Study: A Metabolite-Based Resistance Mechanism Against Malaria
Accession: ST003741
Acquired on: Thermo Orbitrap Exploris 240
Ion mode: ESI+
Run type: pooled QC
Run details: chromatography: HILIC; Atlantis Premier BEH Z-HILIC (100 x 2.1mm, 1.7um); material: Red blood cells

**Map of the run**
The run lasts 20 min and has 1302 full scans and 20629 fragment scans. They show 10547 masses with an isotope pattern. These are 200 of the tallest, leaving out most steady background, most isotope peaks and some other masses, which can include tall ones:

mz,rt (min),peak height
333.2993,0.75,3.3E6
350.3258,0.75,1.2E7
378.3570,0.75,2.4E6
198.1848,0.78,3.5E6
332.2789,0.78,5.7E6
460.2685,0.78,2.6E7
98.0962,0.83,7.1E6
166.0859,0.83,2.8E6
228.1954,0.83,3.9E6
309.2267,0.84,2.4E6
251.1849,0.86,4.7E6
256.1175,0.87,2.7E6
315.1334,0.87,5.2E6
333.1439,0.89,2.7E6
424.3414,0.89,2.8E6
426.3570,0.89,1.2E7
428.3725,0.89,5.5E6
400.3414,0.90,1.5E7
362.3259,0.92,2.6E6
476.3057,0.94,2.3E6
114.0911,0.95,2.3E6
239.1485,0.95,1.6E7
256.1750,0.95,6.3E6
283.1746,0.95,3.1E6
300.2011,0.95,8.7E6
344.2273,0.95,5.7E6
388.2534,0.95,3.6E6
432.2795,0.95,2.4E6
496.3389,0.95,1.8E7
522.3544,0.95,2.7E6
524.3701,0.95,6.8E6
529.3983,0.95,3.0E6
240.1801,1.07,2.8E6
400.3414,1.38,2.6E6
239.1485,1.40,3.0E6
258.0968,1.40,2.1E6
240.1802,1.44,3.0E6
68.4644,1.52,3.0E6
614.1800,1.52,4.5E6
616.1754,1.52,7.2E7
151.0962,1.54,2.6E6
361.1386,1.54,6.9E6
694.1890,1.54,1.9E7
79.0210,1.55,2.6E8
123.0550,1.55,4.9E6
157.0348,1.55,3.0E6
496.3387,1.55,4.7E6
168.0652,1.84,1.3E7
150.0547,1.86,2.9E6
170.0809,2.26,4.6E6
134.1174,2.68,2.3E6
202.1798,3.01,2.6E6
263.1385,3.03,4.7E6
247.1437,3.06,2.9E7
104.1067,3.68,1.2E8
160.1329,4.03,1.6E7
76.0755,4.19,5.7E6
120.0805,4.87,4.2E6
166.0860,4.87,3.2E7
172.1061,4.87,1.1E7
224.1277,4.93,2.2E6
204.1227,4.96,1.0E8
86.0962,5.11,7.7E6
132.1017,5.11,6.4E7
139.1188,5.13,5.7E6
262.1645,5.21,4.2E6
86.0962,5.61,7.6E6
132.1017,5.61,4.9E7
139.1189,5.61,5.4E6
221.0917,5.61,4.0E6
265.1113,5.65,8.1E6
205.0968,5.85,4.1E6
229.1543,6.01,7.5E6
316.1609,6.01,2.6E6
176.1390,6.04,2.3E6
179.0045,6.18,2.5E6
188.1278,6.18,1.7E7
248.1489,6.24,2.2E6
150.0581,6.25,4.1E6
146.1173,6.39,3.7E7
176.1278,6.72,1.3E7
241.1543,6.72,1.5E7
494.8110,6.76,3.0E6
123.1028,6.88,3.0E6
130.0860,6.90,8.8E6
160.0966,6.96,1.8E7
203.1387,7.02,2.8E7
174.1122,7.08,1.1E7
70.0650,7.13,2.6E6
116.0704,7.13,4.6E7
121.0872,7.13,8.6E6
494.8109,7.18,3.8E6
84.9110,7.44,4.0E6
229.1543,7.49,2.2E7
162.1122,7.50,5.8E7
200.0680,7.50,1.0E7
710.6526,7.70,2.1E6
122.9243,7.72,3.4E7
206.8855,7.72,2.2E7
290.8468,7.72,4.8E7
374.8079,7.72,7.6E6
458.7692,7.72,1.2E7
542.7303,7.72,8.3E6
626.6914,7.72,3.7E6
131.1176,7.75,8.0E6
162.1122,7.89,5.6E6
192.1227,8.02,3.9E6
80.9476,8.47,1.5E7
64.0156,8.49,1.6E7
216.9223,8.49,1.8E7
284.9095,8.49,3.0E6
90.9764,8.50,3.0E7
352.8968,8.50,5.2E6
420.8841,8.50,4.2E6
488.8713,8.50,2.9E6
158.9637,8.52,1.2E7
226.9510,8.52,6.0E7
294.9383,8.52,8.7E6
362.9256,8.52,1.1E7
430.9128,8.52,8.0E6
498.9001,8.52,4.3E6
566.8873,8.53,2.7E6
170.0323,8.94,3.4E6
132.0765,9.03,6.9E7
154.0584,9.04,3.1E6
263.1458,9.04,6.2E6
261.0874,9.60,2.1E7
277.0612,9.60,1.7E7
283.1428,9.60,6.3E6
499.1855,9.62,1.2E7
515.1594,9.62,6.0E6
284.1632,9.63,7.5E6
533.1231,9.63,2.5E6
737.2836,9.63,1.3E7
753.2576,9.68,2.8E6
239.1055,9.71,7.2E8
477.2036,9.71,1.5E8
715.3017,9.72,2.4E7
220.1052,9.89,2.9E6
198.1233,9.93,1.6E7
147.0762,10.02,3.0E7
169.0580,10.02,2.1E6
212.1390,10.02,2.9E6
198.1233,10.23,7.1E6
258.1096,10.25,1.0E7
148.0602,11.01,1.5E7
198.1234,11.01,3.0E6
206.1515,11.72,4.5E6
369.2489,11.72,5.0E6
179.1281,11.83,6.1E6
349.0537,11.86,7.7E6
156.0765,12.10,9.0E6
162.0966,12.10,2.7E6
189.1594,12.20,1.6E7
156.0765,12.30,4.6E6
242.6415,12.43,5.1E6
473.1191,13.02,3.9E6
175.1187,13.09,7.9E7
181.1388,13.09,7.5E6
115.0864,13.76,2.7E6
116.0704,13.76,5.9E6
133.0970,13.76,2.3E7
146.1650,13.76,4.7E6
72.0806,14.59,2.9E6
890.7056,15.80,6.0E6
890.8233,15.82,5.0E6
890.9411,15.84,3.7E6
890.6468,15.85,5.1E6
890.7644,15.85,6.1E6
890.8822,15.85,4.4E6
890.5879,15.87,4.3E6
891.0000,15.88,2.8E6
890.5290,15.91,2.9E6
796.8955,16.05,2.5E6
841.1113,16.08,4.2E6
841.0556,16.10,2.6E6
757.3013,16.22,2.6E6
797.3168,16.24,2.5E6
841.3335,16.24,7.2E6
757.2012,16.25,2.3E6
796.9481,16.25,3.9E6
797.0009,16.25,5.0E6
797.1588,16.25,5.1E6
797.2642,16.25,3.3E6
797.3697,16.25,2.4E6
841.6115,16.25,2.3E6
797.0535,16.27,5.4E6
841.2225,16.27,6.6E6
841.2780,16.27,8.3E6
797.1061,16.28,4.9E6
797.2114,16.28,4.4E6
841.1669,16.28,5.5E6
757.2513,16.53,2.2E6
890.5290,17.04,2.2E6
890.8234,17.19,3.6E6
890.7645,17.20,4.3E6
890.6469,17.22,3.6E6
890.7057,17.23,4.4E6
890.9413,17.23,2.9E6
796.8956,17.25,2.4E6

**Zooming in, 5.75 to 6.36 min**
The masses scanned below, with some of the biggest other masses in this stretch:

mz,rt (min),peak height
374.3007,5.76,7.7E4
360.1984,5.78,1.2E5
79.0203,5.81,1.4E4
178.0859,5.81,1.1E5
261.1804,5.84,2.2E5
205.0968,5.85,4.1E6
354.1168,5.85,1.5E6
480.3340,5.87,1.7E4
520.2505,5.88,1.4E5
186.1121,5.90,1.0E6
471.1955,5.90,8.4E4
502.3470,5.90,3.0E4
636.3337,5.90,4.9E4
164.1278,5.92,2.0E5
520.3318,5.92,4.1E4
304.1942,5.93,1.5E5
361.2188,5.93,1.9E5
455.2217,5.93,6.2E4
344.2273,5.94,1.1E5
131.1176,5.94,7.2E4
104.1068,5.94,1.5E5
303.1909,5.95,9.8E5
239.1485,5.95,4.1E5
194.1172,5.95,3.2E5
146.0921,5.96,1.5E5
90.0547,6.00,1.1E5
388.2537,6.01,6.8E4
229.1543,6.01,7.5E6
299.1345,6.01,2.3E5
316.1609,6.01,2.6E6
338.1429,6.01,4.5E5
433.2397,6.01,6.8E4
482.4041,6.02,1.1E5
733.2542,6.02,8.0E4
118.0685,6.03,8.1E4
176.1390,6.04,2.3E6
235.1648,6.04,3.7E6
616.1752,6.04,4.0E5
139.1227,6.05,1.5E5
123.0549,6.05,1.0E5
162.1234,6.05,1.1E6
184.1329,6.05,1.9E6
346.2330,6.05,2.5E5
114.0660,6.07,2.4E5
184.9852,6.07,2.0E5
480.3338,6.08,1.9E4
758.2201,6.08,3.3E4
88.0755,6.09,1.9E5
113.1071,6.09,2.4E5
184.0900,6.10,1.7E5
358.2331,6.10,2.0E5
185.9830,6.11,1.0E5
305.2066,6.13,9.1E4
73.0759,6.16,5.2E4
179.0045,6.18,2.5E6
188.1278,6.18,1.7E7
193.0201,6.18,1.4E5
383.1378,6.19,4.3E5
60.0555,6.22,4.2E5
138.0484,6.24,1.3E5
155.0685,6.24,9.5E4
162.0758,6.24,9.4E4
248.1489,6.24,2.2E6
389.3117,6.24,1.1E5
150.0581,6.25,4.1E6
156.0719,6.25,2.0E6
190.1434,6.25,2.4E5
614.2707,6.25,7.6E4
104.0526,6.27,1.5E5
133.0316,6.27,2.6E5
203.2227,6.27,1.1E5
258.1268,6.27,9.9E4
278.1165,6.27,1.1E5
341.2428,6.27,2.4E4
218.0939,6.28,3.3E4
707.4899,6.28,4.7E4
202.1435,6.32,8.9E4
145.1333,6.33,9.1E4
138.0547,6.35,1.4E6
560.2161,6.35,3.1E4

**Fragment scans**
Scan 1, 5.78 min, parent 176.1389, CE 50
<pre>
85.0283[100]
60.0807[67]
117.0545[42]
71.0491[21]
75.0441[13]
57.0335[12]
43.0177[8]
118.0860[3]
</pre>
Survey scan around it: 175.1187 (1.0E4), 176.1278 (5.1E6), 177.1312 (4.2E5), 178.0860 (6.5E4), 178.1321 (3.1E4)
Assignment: Tentative composition C7H18N3O2+. The spectrum may be mixed.
Peak assignments: 85.0283 = C4H5O2+ | 75.0441 = C3H7O2+ (C4H11N3 lost) | 71.0491 = C4H7O+ (C3H11N3O lost) | 60.0807 = C3H10N+ (C4H8N2O2 lost) | 57.0335 = C3H5O+ (C4H13N3O lost) | 43.0177 = C2H3O+ (C5H15N3O lost)
Chance of each structure for C7H18N3O2 [M]+: C[N+](C)(C)CC(O)CC(=O)NN (in silico), p=0.14 | none of these, p=0.86

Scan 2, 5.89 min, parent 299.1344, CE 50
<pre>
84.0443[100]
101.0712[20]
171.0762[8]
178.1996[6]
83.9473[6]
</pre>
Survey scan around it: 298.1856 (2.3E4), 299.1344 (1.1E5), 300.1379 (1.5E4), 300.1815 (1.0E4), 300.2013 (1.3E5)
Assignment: C12H19N4O5+; most likely C12H18N4O5 as [M+H]+. No structure assigned. Likely class: Carboxylic acids and derivatives.
Peak assignments: 171.0762 = C7H11N2O3+ (C5H8N2O2 lost) | 101.0712 = C4H9N2O+ (C8H10N2O4 lost) | 84.0443 = C4H6NO+
Chance of each structure for C12H18N4O5 [M+H]+: CC(=O)NC(CCC(N)=O)C(=O)NC1CCC(=O)NC1=O (in silico), p=0.16 | CC(=O)NC(CCC(N)=O)C(=O)NC(=O)C1CCC(=O)N1 (in silico), p=0.03 | none of these, p=0.81

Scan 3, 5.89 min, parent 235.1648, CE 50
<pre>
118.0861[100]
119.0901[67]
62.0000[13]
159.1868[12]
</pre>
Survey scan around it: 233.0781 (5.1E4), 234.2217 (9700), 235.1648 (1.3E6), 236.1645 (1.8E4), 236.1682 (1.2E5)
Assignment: Tentative composition C10H23N2O4+. Likely class: Carboxylic acids and derivatives.
Peak assignments: 118.0861 = C5H12NO2+ (C5H11NO2 lost)

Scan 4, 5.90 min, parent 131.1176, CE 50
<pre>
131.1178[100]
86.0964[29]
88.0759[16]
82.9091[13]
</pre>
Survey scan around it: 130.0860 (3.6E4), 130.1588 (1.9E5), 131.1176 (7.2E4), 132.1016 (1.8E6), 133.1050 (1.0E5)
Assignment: C6H15N2O+; most likely C6H14N2O as [M+H]+. No structure assigned.
Peak assignments: 131.1178 = C6H15N2O+ precursor | 88.0759 = C4H10NO+ (C2H5N lost) | 86.0964 = C5H12N+ (CH3NO lost)
Chance of each structure for C6H14N2O [M+H]+: isoleucinamide, CCC(C)C(N)C(N)=O, p=0.14 | CC(C)CC(N)C(N)=O, p=0.04 | 2-[ethyl(methyl)amino]propanamide, CCN(C)C(C)C(N)=O, p=0.04 | none of these, p=0.78

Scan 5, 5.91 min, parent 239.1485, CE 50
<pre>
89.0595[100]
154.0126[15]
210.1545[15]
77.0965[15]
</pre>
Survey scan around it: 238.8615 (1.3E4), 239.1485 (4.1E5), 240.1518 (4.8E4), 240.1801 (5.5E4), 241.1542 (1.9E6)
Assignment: Tentatively pentaethylene glycol, OCCOCCOCCOCCOCCO (C10H22O6, [M+H]+).
Peak assignments: 89.0595 = C4H9O2+ (C6H14O4 lost)
Chance of each structure for C10H22O6 [M+H]+: pentaethylene glycol, OCCOCCOCCOCCOCCO, p=0.51 | none of these, p=0.49

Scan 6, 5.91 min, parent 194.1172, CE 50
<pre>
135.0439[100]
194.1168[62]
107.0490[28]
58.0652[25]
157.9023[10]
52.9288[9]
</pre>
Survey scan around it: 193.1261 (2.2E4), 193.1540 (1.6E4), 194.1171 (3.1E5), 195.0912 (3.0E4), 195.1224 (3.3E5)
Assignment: Precursor loses C3H9N to 135.0439. Low-mass fragments fit 107.0490 C7H7O+, 58.0652 C3H8N+.

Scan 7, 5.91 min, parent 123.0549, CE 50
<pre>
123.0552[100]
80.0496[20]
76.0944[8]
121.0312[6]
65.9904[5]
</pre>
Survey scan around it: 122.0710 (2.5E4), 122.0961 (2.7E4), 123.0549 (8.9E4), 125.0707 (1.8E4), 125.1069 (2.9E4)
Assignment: C6H7N2O+; most likely C6H6N2O as [M+H]+. No structure assigned.
Peak assignments: 123.0552 = C6H7N2O+ precursor | 80.0496 = C5H6N+ (HNCO lost)
Chance of each structure for C6H6N2O [M+H]+: Nicotinamide, NC(=O)c1cccnc1, p=0.41 | Isonicotinamide, NC(=O)c1ccncc1, p=0.07 | 4H-pyrrolo[1,2-e][1,2,5]oxadiazine, C1=NOc2cccn2C1, p=0.05 | none of these, p=0.47

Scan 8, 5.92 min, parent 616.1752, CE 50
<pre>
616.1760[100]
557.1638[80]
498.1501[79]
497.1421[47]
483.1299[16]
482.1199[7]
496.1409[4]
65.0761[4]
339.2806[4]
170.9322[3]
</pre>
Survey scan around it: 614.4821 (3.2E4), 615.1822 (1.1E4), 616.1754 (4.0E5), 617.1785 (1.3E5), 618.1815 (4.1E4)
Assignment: Formula candidates: C24H36NNaO14P+ 0.33.

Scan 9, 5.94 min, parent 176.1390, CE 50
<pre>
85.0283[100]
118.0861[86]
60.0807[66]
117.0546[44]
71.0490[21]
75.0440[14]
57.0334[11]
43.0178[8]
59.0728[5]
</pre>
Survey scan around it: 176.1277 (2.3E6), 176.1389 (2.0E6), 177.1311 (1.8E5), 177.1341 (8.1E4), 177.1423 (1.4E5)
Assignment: Tentative composition C7H18N3O2+. The spectrum may be mixed.
Peak assignments: 118.0861 = C5H12NO2+ (C2H6N2 lost) | 85.0283 = C4H5O2+ | 75.0440 = C3H7O2+ (C4H11N3 lost) | 71.0490 = C4H7O+ (C3H11N3O lost) | 60.0807 = C3H10N+ (C4H8N2O2 lost) | 57.0334 = C3H5O+ (C4H13N3O lost) | 43.0178 = C2H3O+ (C5H15N3O lost)
Chance of each structure for C7H18N3O2 [M]+: C[N+](C)(C)CC(O)CC(=O)NN (in silico), p=0.14 | none of these, p=0.86

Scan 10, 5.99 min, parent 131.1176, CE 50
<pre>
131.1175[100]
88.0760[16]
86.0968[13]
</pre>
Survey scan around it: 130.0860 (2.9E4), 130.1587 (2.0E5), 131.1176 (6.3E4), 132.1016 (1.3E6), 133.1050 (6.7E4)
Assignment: C6H15N2O+; most likely C6H14N2O as [M+H]+. No structure assigned. A better scan would help confirm this.
Peak assignments: 131.1175 = C6H15N2O+ precursor | 88.0760 = C4H10NO+ (C2H5N lost) | 86.0968 = C5H12N+ (CH3NO lost)
Chance of each structure for C6H14N2O [M+H]+: isoleucinamide, CCC(C)C(N)C(N)=O, p=0.09 | 2-(ethylamino)butanamide, CCNC(CC)C(N)=O, p=0.05 | CC(C)CC(N)C(N)=O, p=0.03 | none of these, p=0.83

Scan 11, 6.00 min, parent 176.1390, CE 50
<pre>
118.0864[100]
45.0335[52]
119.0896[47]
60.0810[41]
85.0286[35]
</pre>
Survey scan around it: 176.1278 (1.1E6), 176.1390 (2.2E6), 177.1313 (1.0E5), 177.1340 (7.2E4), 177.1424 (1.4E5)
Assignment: Tentative composition C7H18N3O2+. A better scan would help confirm this.
Peak assignments: 118.0864 = C5H12NO2+ (C2H6N2 lost) | 85.0286 = C4H5O2+ | 60.0810 = C3H10N+ (C4H8N2O2 lost) | 45.0335 = C2H5O+ (C5H13N3O lost)

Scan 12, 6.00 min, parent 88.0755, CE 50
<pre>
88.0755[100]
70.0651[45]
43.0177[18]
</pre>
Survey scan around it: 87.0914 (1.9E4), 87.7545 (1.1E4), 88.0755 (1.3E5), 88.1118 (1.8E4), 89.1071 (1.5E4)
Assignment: C4H10NO+; most likely C4H9NO as [M+H]+. No structure assigned.
Peak assignments: 88.0755 = C4H10NO+ precursor | 70.0651 = C4H8N+ (H2O lost) | 43.0177 = C2H3O+ (C2H7N lost)
Chance of each structure for C4H9NO [M+H]+: Dimethylacetamide, CC(=O)N(C)C, p=0.24 | 3-aminobutan-2-one, CC(=O)C(C)N, p=0.07 | pyrrolidin-3-ol, OC1CCNC1, p=0.04 | 2-(1-Aziridinyl)ethanol, OCCN1CC1, p=0.03 | none of these, p=0.62

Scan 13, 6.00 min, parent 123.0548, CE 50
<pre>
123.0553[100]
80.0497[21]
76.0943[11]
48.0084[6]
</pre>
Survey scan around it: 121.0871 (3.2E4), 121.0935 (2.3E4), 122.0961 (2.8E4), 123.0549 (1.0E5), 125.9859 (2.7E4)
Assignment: Tentative composition C6H7N2O+.
Peak assignments: 123.0553 = C6H7N2O+ precursor | 80.0497 = C5H6N+ (HNCO lost)

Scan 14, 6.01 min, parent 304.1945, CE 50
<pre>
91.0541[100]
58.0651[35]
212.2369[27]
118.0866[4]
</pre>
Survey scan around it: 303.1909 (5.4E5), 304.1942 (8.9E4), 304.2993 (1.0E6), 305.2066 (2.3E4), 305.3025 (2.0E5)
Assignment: Tentative composition C14H27N2O5+. The selected precursor is its M+1 isotope peak. The spectrum may be mixed.

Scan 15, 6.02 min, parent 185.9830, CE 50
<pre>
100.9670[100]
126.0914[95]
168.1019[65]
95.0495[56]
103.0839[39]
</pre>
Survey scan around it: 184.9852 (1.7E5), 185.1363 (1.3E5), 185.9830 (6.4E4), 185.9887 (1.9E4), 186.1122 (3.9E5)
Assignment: Likely inorganic or metal-containing ion. A better scan would help confirm this. The spectrum may be mixed.

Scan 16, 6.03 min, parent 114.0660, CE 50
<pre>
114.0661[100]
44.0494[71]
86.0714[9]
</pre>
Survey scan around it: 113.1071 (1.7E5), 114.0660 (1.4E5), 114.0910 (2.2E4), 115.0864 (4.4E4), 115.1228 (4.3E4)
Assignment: Likely Creatinine, CN1CC(=O)NC1=N (C4H7N3O, [M+H]+).
Peak assignments: 114.0661 = C4H8N3O+ precursor | 86.0714 = C3H8N3+ (CO lost) | 44.0494 = C2H6N+ (C2H2N2O lost)
Chance of each structure for C4H7N3O [M+H]+: Creatinine, CN1CC(=O)NC1=N, p=0.85 | none of these, p=0.15

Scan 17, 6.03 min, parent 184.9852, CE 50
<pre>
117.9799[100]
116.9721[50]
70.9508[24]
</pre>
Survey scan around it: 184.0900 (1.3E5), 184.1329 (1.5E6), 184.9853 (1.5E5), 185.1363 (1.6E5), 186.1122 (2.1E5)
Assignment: Likely inorganic or metal-containing ion. A better scan would help confirm this. The spectrum may be mixed.

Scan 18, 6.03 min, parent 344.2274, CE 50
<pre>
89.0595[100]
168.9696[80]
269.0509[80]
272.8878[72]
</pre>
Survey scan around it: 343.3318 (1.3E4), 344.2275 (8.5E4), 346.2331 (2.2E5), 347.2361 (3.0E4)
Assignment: Tentatively heptaethylene glycol, OCCOCCOCCOCCOCCOCCOCCO (C14H30O8, [M+NH4]+). Some main peaks are unassigned, so the spectrum may be mixed.

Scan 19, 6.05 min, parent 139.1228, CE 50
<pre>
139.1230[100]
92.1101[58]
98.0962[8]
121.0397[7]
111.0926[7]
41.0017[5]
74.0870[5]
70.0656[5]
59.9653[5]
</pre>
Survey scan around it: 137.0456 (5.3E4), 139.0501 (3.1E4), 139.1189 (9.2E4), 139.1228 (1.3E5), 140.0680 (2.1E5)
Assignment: Ion formula C8H15N2+; adduct and structure open. A better scan would help confirm this.

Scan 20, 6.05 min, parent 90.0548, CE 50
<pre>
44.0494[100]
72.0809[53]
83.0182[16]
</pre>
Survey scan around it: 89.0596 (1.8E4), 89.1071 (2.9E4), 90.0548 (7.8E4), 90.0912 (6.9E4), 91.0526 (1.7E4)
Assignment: C3H8NO2+; most likely C3H7NO2 as [M+H]+. No structure assigned. The spectrum may be mixed.
Peak assignments: 44.0494 = C2H6N+ (CH2O2 lost)
Chance of each structure for C3H7NO2 [M+H]+: Sarcosine, CNCC(=O)O, p=0.11 | Alanine, CC(N)C(=O)O, p=0.04 | beta-Alanine, NCCC(=O)O, p=0.03 | none of these, p=0.82

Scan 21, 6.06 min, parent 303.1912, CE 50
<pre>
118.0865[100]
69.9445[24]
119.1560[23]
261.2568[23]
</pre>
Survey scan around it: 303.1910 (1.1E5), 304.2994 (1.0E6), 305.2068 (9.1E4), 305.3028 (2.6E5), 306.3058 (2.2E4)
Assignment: Ion formula C14H27N2O5+; adduct and structure open. A better scan would help confirm this.
Peak assignments: 118.0865 = C5H12NO2+ (C9H15NO3 lost)

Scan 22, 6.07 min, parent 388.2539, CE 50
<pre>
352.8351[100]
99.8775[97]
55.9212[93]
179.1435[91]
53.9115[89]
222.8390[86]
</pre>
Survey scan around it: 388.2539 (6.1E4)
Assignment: Tentative composition C16H38NO9+. A better scan would help confirm this. Some main peaks are unassigned, so the spectrum may be mixed.

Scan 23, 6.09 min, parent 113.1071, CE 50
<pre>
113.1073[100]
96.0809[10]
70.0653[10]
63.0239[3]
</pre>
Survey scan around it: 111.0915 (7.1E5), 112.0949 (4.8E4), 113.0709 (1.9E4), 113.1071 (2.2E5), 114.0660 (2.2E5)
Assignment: C6H13N2+; most likely C6H12N2 as [M+H]+. No structure assigned.
Peak assignments: 113.1073 = C6H13N2+ precursor | 96.0809 = C6H10N+ (NH3 lost) | 70.0653 = C4H8N+ (C2H5N lost)

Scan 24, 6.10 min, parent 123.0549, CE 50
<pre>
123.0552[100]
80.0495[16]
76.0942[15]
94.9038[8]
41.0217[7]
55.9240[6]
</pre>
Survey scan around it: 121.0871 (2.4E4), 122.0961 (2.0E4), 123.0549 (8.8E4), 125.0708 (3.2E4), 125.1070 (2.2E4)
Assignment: Tentative composition C6H7N2O+.

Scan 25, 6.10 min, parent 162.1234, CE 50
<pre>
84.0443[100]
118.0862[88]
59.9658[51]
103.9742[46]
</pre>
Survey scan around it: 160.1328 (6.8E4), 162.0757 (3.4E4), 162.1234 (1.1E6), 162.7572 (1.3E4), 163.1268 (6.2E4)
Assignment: C6H16N3O2+; most likely C6H15N3O2 as [M+H]+. No structure assigned.
Peak assignments: 118.0862 = C5H12NO2+ (CH4N2 lost) | 84.0443 = C4H6NO+

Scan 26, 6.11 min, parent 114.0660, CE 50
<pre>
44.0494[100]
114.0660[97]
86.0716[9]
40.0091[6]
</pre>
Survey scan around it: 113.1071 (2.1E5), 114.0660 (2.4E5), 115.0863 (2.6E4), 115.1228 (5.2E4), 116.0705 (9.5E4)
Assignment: C4H8N3O+; most likely C4H7N3O as [M+H]+. No structure assigned.
Peak assignments: 114.0660 = C4H8N3O+ precursor | 86.0716 = C3H8N3+ (CO lost) | 44.0494 = C2H6N+ (C2H2N2O lost)
Chance of each structure for C4H7N3O [M+H]+: Creatinine, CN1CC(=O)NC1=N, p=0.36 | none of these, p=0.64

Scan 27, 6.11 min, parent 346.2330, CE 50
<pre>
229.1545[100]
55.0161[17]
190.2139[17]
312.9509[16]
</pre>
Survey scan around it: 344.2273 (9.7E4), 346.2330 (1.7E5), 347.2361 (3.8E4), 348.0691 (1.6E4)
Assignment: Ion formula C16H32N3O5+; adduct and structure open. A better scan would help confirm this.
Peak assignments: 229.1545 = C11H21N2O3+ (C5H11NO2 lost)
Chance of each structure for C16H28N2O5 [M+NH4]+: CC(C)C(NC(=O)C1CCCN(C(=O)OC(C)(C)C)C1)C(=O)O, p=0.12 | none of these, p=0.88

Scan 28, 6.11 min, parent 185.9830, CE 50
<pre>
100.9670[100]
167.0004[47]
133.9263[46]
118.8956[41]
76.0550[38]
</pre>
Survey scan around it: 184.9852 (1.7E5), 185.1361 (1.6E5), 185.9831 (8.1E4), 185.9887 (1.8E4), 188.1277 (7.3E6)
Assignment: Likely inorganic or metal-containing ion. The spectrum may be mixed.

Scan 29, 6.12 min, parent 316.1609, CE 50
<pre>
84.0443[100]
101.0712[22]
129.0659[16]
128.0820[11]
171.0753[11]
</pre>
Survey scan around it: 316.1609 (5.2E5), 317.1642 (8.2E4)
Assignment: Likely N2-Acetyl-glutaminyl-glutamamide, CC(=O)NC(CCC(N)=O)C(=O)NC(CCC(N)=O)C(N)=O or a close isomer (C12H21N5O5, [M+H]+). Likely class: Carboxylic acids and derivatives.
Peak assignments: 171.0753 = C5H9N5O2+• | 129.0659 = C5H9N2O2+ (C7H13N3O3 lost) | 128.0820 = C5H10N3O+ (C7H12N2O4 lost) | 101.0712 = C4H9N2O+ | 84.0443 = C4H6NO+

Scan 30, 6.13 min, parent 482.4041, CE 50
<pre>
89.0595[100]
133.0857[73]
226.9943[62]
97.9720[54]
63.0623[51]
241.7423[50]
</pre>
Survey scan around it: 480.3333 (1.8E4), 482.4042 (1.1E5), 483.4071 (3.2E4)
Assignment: Tentative composition C25H56NO7+. A better scan would help confirm this. Some main peaks are unassigned, so the spectrum may be mixed.

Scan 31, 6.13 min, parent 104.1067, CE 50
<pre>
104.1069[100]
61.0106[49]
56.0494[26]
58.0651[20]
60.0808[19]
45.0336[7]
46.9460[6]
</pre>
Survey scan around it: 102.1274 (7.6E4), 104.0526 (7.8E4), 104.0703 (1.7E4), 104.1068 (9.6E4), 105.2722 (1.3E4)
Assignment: Likely Choline, C[N+](C)(C)CCO (C5H14NO, [M]+).
Peak assignments: 104.1069 = C5H14NO+ precursor | 60.0808 = C3H10N+ protonated trimethylamine | 58.0651 = C3H8N+ dimethyliminium | 56.0494 = C3H6N+ | 45.0336 = C2H5O+ (C3H9N lost)
Chance of each structure for C5H14NO [M]+: Choline, C[N+](C)(C)CCO, p=0.85 | none of these, p=0.15

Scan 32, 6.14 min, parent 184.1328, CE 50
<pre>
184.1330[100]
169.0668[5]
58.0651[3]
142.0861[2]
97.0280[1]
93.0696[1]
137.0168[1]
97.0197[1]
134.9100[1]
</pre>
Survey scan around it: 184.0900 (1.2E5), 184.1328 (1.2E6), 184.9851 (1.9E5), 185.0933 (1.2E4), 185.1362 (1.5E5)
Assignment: Ion formula C10H18NO2+; adduct and structure open. A better scan would help confirm this.

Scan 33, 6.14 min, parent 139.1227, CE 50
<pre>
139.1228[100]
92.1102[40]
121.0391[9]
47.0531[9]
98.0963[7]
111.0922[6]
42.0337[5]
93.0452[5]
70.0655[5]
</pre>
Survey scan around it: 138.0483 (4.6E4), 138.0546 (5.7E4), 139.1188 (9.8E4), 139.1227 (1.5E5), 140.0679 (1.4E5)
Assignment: Tentative composition C8H15N2+.

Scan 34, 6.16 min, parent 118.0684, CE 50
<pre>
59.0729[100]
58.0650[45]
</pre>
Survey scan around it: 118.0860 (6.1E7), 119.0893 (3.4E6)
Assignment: Tentative composition C5H12NS+. The spectrum may be mixed.
Peak assignments: 58.0650 = C3H8N+ (C2H4S lost)

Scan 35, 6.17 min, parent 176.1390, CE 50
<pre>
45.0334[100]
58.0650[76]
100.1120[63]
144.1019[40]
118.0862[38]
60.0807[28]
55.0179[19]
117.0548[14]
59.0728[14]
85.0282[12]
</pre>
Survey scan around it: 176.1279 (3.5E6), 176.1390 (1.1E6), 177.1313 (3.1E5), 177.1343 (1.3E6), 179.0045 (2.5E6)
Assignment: Tentative composition C7H18N3O2+. A better scan would help confirm this. The spectrum may be mixed.
Peak assignments: 118.0862 = C5H12NO2+ (C2H6N2 lost) | 100.1120 = C6H14N+ (CH4N2O2 lost) | 85.0282 = C4H5O2+ | 60.0807 = C3H10N+ (C4H8N2O2 lost) | 58.0650 = C3H8N+ (C4H10N2O2 lost) | 55.0179 = C3H3O+ | 45.0334 = C2H5O+ (C5H13N3O lost)

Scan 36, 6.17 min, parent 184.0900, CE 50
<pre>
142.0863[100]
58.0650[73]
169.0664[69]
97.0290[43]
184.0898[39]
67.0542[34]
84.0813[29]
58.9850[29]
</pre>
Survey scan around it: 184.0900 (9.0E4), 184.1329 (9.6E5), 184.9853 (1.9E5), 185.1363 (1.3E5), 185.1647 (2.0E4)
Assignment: Ion formula C8H14N3S+; adduct and structure open. The spectrum may be mixed.
Peak assignments: 184.0898 = C8H14N3S+ precursor | 169.0664 = C7H11N3S+• | 84.0813 = C5H10N+ (C3H4N2S lost) | 67.0542 = C5H7+ (C3H7N3S lost) | 58.0650 = C3H8N+ (C5H6N2S lost)

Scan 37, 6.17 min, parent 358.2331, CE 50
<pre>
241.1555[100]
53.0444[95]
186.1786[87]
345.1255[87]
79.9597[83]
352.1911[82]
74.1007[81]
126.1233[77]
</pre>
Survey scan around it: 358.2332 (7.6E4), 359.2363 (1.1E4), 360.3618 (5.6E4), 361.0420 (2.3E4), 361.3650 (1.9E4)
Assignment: Tentative composition C17H32N3O5+. A better scan would help confirm this. Some main peaks are unassigned, so the spectrum may be mixed.

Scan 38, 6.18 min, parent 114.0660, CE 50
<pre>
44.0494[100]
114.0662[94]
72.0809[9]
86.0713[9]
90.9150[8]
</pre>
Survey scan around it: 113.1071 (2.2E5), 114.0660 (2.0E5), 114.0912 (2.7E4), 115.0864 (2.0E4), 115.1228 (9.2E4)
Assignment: C4H8N3O+; most likely C4H7N3O as [M+H]+. No structure assigned.
Peak assignments: 114.0662 = C4H8N3O+ precursor | 86.0713 = C3H8N3+ (CO lost) | 44.0494 = C2H6N+ (C2H2N2O lost)

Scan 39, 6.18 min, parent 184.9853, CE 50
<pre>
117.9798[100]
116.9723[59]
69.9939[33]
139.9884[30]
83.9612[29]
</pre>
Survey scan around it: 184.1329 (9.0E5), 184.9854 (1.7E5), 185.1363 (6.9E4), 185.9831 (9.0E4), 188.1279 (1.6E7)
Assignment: Likely inorganic or metal-containing ion.

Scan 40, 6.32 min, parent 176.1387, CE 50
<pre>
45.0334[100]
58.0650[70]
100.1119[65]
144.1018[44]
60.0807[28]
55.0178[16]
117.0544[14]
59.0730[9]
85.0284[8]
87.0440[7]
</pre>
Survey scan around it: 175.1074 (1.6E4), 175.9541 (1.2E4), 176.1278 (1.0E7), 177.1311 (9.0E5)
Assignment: Tentative composition C7H18N3O2+. A better scan would help confirm this. The spectrum may be mixed.
Peak assignments: 100.1119 = C6H14N+ (CH4N2O2 lost) | 87.0440 = C4H7O2+ (C3H11N3 lost) | 85.0284 = C4H5O2+ | 60.0807 = C3H10N+ (C4H8N2O2 lost) | 58.0650 = C3H8N+ (C4H10N2O2 lost) | 55.0178 = C3H3O+ | 45.0334 = C2H5O+ (C5H13N3O lost)

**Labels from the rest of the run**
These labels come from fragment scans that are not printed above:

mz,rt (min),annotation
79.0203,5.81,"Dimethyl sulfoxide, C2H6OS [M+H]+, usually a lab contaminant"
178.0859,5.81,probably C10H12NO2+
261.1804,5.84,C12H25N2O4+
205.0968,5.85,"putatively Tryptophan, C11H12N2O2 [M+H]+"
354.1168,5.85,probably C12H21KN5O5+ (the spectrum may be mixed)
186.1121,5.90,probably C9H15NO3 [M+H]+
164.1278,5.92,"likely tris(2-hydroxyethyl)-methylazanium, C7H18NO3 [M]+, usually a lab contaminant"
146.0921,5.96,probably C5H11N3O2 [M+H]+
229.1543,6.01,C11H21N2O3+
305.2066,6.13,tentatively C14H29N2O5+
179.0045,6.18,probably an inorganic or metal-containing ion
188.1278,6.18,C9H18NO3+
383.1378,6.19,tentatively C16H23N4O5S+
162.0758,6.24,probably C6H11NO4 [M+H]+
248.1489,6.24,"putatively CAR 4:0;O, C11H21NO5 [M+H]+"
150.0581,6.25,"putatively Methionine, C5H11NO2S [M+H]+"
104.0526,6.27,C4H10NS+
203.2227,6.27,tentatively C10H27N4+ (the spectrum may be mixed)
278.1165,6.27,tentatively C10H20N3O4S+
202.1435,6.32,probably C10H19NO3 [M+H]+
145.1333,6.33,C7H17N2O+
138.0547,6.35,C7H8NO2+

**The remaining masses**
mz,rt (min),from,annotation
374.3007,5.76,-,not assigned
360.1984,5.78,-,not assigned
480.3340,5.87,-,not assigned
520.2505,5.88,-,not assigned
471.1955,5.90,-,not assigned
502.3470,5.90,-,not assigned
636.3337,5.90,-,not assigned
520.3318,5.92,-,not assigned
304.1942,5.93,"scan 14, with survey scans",probably an isotope peak of 303.1909
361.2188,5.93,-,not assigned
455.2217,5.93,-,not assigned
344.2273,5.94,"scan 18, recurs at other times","tentatively heptaethylene glycol, C14H30O8 [M+NH4]+ (the spectrum may be mixed), usually a lab contaminant (perhaps background, or a peak's tail)"
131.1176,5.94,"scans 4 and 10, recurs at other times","probably C6H14N2O [M+H]+ (perhaps background, or a peak's tail)"
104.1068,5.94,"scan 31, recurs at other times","likely Choline, C5H14NO [M]+ (perhaps background, or a peak's tail)"
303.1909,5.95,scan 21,probably C14H27N2O5+
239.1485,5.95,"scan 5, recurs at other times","tentatively pentaethylene glycol, C10H22O6 [M+H]+, usually a lab contaminant (perhaps background, or a peak's tail)"
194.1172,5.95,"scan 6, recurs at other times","not assigned (perhaps background, or a peak's tail)"
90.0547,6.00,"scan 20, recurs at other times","probably C3H7NO2 [M+H]+ (the spectrum may be mixed) (perhaps background, or a peak's tail)"
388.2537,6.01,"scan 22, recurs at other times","tentatively C16H38NO9+ (the spectrum may be mixed) (perhaps background, or a peak's tail)"
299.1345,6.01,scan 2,probably C12H18N4O5 [M+H]+
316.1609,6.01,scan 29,"likely N2-Acetyl-glutaminyl-glutamamide or an isomer, C12H21N5O5 [M+H]+"
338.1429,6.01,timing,probably [M+Na]+ of the molecule that gives 316.1609 (likely N2-Acetyl-glutaminyl-glutamamide or an isomer)
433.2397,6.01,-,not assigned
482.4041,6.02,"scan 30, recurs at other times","tentatively C25H56NO7+ (the spectrum may be mixed) (perhaps background, or a peak's tail)"
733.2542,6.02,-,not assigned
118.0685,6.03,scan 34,tentatively C5H12NS+ (the spectrum may be mixed)
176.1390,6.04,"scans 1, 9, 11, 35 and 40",tentatively C7H18N3O2+ (the spectrum may be mixed)
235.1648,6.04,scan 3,tentatively C10H23N2O4+
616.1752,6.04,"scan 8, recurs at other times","not assigned (perhaps background, or a peak's tail)"
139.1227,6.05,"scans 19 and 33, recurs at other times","probably C8H15N2+ (perhaps background, or a peak's tail)"
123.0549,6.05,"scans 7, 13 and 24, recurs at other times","probably C6H6N2O [M+H]+ (perhaps background, or a peak's tail)"
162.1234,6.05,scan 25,probably C6H15N3O2 [M+H]+
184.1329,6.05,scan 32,probably C10H18NO2+
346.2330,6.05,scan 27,probably C16H32N3O5+
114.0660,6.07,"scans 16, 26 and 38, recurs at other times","likely Creatinine, C4H7N3O [M+H]+ (perhaps background, or a peak's tail)"
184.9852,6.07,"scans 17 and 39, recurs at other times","probably an inorganic or metal-containing ion (perhaps background, or a peak's tail)"
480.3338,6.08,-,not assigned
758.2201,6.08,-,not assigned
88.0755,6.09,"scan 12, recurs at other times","probably C4H9NO [M+H]+ (perhaps background, or a peak's tail)"
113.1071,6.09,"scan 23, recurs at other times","probably C6H12N2 [M+H]+ (perhaps background, or a peak's tail)"
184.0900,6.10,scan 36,C8H14N3S+ (the spectrum may be mixed)
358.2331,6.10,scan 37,tentatively C17H32N3O5+ (the spectrum may be mixed)
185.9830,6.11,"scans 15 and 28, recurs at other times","probably an inorganic or metal-containing ion (perhaps background, or a peak's tail)"
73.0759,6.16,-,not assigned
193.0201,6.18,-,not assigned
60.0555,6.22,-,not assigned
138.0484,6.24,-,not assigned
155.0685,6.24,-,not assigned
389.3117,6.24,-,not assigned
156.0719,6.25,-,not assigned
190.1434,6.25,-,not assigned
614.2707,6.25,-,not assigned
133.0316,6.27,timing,probably [M+H-NH3]+ of the molecule that gives 150.0581 (putatively Methionine)
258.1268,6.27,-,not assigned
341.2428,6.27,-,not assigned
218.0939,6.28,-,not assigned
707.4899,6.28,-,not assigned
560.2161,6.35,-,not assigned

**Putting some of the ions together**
- At 6.01 min, 2 masses probably come from one molecule, likely N2-Acetyl-glutaminyl-glutamamide or an isomer (C12H21N5O5): 316.1609 [M+H]+ and 338.1429 [M+Na]+.
- At 6.25 min, 2 masses probably come from one molecule, putatively Methionine (C5H11NO2S): 150.0581 [M+H]+ and 133.0316 [M+H-NH3]+.